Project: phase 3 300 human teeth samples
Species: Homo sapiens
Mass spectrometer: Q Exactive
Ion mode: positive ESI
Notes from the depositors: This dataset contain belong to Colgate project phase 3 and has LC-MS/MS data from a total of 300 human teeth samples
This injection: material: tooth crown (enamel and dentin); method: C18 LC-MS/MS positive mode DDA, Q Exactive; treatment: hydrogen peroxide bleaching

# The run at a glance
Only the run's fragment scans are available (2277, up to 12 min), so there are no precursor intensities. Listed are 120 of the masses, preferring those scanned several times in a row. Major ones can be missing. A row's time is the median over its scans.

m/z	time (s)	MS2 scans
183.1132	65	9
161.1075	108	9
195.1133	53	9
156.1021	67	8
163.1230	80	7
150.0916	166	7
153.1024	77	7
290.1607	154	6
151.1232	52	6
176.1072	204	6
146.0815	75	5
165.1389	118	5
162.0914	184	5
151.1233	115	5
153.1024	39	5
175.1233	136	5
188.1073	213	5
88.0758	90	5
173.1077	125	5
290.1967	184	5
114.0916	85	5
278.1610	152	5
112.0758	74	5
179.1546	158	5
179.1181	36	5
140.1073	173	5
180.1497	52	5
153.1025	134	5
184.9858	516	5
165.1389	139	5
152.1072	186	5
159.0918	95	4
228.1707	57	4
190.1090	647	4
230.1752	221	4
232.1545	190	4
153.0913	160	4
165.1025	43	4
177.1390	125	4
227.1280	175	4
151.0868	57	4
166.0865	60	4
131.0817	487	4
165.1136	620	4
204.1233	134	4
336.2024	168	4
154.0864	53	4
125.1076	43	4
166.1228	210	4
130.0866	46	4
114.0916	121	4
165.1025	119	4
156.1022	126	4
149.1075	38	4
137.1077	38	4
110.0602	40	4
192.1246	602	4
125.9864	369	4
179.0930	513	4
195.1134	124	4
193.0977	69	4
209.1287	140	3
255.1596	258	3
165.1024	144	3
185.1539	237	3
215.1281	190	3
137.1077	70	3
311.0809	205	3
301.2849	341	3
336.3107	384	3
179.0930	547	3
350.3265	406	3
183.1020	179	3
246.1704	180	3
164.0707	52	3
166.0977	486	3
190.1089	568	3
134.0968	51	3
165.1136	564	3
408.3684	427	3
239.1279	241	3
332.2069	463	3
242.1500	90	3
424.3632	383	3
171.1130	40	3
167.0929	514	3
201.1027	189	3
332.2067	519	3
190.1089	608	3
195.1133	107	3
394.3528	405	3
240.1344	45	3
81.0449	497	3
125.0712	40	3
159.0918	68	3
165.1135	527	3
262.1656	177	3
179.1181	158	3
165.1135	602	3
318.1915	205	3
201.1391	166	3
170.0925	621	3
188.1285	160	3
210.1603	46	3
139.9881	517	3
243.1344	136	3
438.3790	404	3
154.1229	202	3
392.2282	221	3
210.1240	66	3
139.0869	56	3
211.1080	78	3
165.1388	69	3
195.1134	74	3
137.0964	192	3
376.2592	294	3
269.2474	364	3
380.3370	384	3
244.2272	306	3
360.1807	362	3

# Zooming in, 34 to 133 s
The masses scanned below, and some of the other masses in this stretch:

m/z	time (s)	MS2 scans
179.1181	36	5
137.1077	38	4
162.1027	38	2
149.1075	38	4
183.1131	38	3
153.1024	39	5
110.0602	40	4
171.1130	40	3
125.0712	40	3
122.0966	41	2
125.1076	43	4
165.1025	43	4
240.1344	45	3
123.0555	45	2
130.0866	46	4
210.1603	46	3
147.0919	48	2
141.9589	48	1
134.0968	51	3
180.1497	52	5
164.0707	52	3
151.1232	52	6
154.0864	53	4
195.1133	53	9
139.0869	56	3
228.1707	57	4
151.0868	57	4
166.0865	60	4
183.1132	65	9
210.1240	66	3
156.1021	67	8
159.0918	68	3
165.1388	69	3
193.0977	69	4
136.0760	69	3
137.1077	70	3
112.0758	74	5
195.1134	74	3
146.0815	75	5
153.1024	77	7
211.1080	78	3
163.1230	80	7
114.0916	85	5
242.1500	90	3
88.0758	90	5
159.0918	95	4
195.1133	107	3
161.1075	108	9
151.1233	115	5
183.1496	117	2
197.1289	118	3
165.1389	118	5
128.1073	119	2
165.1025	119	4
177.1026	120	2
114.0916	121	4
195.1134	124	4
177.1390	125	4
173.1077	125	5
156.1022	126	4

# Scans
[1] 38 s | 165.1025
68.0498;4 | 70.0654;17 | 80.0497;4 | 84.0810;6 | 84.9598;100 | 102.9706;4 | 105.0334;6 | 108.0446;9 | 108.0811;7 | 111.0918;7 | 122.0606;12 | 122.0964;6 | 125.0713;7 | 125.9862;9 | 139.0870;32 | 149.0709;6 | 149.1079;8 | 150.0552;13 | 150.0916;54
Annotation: Ion formula probably C9H13N2O+.

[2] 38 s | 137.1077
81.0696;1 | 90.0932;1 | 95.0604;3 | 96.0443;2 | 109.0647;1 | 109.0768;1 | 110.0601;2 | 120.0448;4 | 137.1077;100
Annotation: Ion formula probably C8H13N2+.

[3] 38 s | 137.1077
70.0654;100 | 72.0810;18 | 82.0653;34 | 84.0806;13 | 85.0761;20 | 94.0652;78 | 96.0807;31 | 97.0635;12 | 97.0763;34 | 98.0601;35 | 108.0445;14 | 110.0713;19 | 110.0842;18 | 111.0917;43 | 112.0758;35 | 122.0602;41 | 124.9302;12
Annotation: Ion formula probably C8H13N2+.
Assigned peaks:
  70.0654 C4H8N+
  72.0810 C4H10N+
  82.0653 C5H8N+
  84.0806 C5H10N+
  85.0761 C4H9N2+
  94.0652 C6H8N+
  96.0807 C6H10N+
  97.0763 C5H9N2+
  111.0917 C6H11N2+

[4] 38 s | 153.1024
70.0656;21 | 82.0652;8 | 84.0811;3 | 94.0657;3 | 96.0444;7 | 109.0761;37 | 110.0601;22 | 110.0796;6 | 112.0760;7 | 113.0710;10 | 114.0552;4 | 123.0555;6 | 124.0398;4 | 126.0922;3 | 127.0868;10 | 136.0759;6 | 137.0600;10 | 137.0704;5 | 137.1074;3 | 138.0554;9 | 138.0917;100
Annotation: The ion is C8H13N2O+.

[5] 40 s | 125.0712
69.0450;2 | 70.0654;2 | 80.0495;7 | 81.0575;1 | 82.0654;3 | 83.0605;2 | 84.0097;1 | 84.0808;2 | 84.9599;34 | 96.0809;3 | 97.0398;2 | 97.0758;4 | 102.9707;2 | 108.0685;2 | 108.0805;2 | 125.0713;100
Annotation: Ion formula probably C6H9N2O+.

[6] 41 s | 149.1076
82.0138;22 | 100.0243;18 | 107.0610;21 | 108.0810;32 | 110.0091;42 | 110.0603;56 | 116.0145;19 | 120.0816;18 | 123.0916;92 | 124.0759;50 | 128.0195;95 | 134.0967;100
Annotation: The ion is C9H13N2+. A better scan would help confirm this. Some main peaks are unassigned, so the spectrum may be mixed.

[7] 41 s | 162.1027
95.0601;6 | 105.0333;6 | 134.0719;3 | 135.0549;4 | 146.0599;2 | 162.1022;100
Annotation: Ion formula probably C9H12N3+.
Assigned peaks:
  95.0601 C5H7N2+
  105.0333 C5H3N3+•
  134.0719 C7H8N3+
  162.1022 precursor

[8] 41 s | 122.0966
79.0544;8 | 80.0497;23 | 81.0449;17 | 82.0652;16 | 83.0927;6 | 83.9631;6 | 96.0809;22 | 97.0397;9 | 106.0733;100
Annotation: C8H12N+; most likely C8H11N as [M+H]+. No structure assigned. Some main peaks are unassigned, so the spectrum may be mixed.

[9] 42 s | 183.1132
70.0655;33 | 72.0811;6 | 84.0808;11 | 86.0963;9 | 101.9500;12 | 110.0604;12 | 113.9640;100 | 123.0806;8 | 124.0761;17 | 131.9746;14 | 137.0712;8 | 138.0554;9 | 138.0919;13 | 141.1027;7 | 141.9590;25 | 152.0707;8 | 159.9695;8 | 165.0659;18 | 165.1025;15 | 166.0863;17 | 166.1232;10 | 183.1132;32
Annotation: Ion formula probably C9H15N2O2+. A better scan would help confirm this. Some main peaks are unassigned, so the spectrum may be mixed.

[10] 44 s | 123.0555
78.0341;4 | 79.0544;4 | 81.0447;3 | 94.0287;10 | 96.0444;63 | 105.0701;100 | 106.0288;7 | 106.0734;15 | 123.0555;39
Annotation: C6H7N2O+; most likely C6H6N2O as [M+H]+. No structure assigned.

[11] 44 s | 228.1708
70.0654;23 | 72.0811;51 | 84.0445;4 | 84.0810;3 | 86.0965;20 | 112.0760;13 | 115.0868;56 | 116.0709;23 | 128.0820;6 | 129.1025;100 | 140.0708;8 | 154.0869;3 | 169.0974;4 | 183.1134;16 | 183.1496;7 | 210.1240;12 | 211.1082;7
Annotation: Ion formula probably C11H22N3O2+. Likely class: Carboxylic acids and derivatives.
Assigned peaks:
  70.0654 C4H8N+
  72.0811 C4H10N+
  86.0965 C5H12N+
  112.0760 C6H10NO+
  115.0868 C5H11N2O+
  116.0709 C5H10NO2+
  128.0820 C5H10N3O+
  129.1025 C6H13N2O+
  140.0708 C7H10NO2+
  169.0974 C8H13N2O2+
  183.1134 C9H15N2O2+
  183.1496 C10H19N2O+

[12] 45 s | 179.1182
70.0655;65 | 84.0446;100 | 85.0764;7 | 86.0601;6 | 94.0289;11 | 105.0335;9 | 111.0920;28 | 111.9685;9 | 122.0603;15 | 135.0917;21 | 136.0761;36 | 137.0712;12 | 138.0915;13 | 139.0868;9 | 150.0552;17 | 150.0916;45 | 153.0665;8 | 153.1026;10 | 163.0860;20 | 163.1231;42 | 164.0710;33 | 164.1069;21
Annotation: Ion formula probably C10H15N2O+. Possibly formed in the source.
Assigned peaks:
  70.0655 C4H8N+
  84.0446 C4H6NO+
  85.0764 C4H9N2+
  86.0601 C4H8NO+
  94.0289 C5H4NO+
  105.0335 C7H5O+
  111.0920 C6H11N2+
  122.0603 C7H8NO+
  135.0917 C8H11N2+
  136.0761 C8H10NO+
  137.0712 C7H9N2O+
  138.0915 C8H12NO+
  139.0868 C7H11N2O+
  150.0916 C9H12NO+
  153.1026 C8H13N2O+
  163.0860 C9H11N2O+

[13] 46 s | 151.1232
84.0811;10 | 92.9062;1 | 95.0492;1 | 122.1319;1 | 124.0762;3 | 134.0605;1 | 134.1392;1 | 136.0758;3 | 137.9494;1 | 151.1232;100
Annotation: Ion formula probably C9H15N2+.

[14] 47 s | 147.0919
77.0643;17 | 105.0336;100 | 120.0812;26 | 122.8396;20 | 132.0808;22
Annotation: C9H11N2+; most likely C9H10N2 as [M+H]+. No structure assigned. Some main peaks are unassigned, so the spectrum may be mixed.

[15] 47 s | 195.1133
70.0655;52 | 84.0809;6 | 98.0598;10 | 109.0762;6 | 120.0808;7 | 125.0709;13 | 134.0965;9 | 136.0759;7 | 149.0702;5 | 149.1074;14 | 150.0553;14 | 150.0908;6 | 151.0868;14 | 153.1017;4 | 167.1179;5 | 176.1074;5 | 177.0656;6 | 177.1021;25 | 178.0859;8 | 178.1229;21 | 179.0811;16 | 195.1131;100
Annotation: C10H15N2O2+; most likely C10H14N2O2 as [M+H]+. No structure assigned.
Chance of each structure for C10H14N2O2 [M+H]+:
  O=C1C2CCCN2C(=O)C2CCCN12, p=0.50
  C=CCC1NC(=O)C2CCCN2C1=O, p=0.05
  O=C1NC2(CCC2)C(=O)N2CCCC12, p=0.04
  not listed, p=0.41
Assigned peaks:
  70.0655 C4H8N+
  84.0809 C5H10N+
  98.0598 C5H8NO+
  109.0762 C6H9N2+
  120.0808 C8H10N+
  125.0709 C6H9N2O+
  134.0965 C9H12N+
  136.0759 C8H10NO+
  149.1074 C9H13N2+
  150.0553 C8H8NO2+
  150.0908 C9H12NO+
  151.0868 C8H11N2O+
  153.1017 C8H13N2O+
  167.1179 C9H15N2O+
  177.1021 C10H13N2O+
  178.0859 C10H12NO2+
  179.0811 C9H11N2O2+
  195.1131 precursor

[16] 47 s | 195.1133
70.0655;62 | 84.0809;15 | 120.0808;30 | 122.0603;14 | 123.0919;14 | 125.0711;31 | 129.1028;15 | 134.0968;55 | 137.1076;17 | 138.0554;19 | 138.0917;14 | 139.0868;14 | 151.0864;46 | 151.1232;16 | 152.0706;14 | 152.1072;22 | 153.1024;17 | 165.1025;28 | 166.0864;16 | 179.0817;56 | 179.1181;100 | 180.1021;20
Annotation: Ion formula probably C10H15N2O2+.
Assigned peaks:
  70.0655 C4H8N+
  84.0809 C5H10N+
  120.0808 C8H10N+
  122.0603 C7H8NO+
  123.0919 C7H11N2+
  125.0711 C6H9N2O+
  129.1028 C6H13N2O+
  134.0968 C9H12N+
  137.1076 C8H13N2+
  138.0554 C7H8NO2+
  138.0917 C8H12NO+
  139.0868 C7H11N2O+
  151.0864 C8H11N2O+
  151.1232 C9H15N2+
  152.0706 C8H10NO2+
  152.1072 C9H14NO+
  153.1024 C8H13N2O+
  165.1025 C9H13N2O+
  166.0864 C9H12NO2+
  179.0817 C9H11N2O2+

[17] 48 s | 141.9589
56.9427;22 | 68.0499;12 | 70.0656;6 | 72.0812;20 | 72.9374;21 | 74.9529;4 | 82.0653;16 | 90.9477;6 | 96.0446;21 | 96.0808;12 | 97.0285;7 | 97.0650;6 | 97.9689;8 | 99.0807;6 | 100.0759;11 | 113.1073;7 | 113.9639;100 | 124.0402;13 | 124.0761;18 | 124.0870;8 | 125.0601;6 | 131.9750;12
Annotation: Probably not a sample metabolite as such: iron adduct ion, FeC3H4NO2+.

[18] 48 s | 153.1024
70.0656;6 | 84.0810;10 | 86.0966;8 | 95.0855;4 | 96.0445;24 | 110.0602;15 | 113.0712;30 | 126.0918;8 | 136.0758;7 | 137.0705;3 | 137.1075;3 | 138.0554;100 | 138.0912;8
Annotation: The ion is C8H13N2O+. Some main peaks are unassigned, so the spectrum may be mixed.

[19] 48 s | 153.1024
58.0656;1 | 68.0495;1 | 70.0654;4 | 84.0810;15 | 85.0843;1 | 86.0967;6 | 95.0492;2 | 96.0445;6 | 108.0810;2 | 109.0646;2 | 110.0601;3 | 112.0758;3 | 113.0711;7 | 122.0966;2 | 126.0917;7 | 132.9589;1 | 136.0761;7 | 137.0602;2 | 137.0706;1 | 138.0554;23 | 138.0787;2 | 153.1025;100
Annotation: The ion is C8H13N2O+.
Assigned peaks:
  58.0656 C3H8N+
  70.0654 C4H8N+
  84.0810 C5H10N+
  86.0967 C5H12N+
  95.0492 C6H7O+
  96.0445 C5H6NO+
  108.0810 C7H10N+
  109.0646 C7H9O+
  110.0601 C6H8NO+
  112.0758 C6H10NO+
  113.0711 C5H9N2O+
  126.0917 C7H12NO+
  136.0761 C8H10NO+
  153.1025 precursor

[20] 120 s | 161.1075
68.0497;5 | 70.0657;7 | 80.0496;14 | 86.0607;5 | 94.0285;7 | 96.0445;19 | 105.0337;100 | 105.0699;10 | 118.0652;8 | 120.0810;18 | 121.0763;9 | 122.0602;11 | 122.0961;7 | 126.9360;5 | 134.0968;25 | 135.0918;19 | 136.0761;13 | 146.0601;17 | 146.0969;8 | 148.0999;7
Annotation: Ion formula probably C10H13N2+. Some main peaks are unassigned, so the spectrum may be mixed.

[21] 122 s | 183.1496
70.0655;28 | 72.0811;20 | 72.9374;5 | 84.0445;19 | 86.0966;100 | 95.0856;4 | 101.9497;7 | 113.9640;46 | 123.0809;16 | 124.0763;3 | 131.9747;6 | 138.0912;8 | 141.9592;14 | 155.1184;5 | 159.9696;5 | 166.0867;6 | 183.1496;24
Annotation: Ion formula probably C10H19N2O+.
Assigned peaks:
  70.0655 C4H8N+
  72.0811 C4H10N+
  84.0445 C4H6NO+
  86.0966 C5H12N+
  95.0856 C7H11+
  123.0809 C8H11O+
  138.0912 C8H12NO+
  155.1184 C8H15N2O+
  183.1496 precursor

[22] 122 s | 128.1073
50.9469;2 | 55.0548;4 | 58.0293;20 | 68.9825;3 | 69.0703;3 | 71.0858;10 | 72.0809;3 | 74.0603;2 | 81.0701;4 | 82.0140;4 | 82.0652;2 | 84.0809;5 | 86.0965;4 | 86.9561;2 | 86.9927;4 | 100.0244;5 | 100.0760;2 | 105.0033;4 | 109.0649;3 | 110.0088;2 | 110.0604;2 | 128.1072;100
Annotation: Ion formula probably C7H14NO+.
Assigned peaks:
  55.0548 C4H7+
  58.0293 C2H4NO+
  69.0703 C5H9+
  71.0858 C5H11+
  72.0809 C4H10N+
  74.0603 C3H8NO+
  81.0701 C6H9+
  82.0652 C5H8N+
  84.0809 C5H10N+
  86.0965 C5H12N+
  100.0760 C5H10NO+
  128.1072 precursor

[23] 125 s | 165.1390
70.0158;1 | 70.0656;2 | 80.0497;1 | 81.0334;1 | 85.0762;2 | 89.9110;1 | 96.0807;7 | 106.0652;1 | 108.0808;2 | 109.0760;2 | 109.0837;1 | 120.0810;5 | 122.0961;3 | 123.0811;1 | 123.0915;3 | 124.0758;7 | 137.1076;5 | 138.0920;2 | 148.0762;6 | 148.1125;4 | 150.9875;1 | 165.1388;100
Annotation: Ion formula probably C10H17N2+.
Assigned peaks:
  70.0656 C4H8N+
  80.0497 C5H6N+
  85.0762 C4H9N2+
  96.0807 C6H10N+
  106.0652 C7H8N+
  108.0808 C7H10N+
  109.0760 C6H9N2+
  120.0810 C8H10N+
  122.0961 C8H12N+
  123.0915 C7H11N2+
  137.1076 C8H13N2+
  148.1125 C10H14N+
  165.1388 precursor

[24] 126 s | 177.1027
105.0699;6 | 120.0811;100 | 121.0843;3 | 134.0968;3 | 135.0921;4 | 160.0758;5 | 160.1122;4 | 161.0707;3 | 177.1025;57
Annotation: The ion is C10H13N2O+.
Assigned peaks:
  105.0699 C8H9+
  120.0811 C8H10N+
  160.0758 C10H10NO+
  177.1025 precursor

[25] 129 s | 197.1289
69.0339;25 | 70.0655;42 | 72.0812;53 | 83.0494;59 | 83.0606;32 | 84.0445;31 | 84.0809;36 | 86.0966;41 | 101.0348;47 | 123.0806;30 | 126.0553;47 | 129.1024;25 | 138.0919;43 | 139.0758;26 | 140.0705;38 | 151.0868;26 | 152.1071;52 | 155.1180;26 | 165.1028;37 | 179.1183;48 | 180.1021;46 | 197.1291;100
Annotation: Ion formula probably C10H17N2O2+.
Assigned peaks:
  69.0339 C4H5O+
  70.0655 C4H8N+
  72.0812 C4H10N+
  83.0494 C5H7O+
  83.0606 C4H7N2+
  84.0445 C4H6NO+
  84.0809 C5H10N+
  86.0966 C5H12N+
  101.0348 C3H5N2O2+
  123.0806 C8H11O+
  126.0553 C6H8NO2+
  129.1024 C6H13N2O+
  138.0919 C8H12NO+
  139.0758 C8H11O2+
  140.0705 C7H10NO2+
  151.0868 C8H11N2O+
  152.1071 C9H14NO+
  155.1180 C8H15N2O+
  165.1028 C9H13N2O+
  179.1183 C10H15N2O+
  180.1021 C10H14NO2+
  197.1291 precursor

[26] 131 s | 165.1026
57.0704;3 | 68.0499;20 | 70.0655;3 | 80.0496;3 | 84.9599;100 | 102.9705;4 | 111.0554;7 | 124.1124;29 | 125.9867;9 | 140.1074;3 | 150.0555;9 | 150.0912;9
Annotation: Ion formula probably C9H13N2O+. A better scan would help confirm this. Some main peaks are unassigned, so the spectrum may be mixed.

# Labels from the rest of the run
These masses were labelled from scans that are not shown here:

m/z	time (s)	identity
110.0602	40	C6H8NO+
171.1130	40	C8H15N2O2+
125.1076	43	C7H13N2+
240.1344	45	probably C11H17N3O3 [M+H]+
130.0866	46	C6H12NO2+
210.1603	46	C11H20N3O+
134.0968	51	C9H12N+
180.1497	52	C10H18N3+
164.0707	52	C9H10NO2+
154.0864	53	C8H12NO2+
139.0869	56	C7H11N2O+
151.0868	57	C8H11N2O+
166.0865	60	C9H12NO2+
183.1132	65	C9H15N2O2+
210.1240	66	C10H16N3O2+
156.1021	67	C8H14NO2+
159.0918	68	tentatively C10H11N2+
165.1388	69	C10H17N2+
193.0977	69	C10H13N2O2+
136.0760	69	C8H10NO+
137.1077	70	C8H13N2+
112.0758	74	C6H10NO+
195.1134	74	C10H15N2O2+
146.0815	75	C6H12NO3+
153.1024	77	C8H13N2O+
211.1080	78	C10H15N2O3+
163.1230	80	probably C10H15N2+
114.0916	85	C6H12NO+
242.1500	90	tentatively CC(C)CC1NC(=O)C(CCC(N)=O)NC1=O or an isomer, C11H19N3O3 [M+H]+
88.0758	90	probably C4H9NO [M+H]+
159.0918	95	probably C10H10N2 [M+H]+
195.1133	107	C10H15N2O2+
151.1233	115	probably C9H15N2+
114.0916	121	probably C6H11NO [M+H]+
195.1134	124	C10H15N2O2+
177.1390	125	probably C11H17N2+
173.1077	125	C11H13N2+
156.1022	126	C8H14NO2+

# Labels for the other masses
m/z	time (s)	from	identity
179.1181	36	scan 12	tentatively C10H15N2O+
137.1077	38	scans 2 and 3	tentatively C8H13N2+
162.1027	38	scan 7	tentatively C9H12N3+
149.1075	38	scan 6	probably C9H13N2+ (the spectrum may be mixed)
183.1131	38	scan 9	tentatively C9H15N2O2+ (the spectrum may be mixed)
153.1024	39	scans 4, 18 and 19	probably C8H13N2O+
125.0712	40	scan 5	tentatively C6H9N2O+
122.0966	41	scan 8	probably C8H11N [M+H]+ (the spectrum may be mixed)
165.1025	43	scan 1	tentatively C9H13N2O+
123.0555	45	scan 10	probably C6H6N2O [M+H]+
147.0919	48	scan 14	probably C9H10N2 [M+H]+ (the spectrum may be mixed)
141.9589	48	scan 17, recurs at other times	probably an iron adduct ion (perhaps background, or a peak's tail)
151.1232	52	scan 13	tentatively C9H15N2+
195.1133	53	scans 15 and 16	probably C10H14N2O2 [M+H]+
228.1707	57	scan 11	tentatively C11H22N3O2+
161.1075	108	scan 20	tentatively C10H13N2+ (the spectrum may be mixed)
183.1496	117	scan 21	tentatively C10H19N2O+
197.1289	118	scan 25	tentatively C10H17N2O2+
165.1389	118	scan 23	tentatively C10H17N2+
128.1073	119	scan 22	tentatively C7H14NO+
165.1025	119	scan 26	tentatively C9H13N2O+ (the spectrum may be mixed)
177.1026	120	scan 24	C10H13N2O+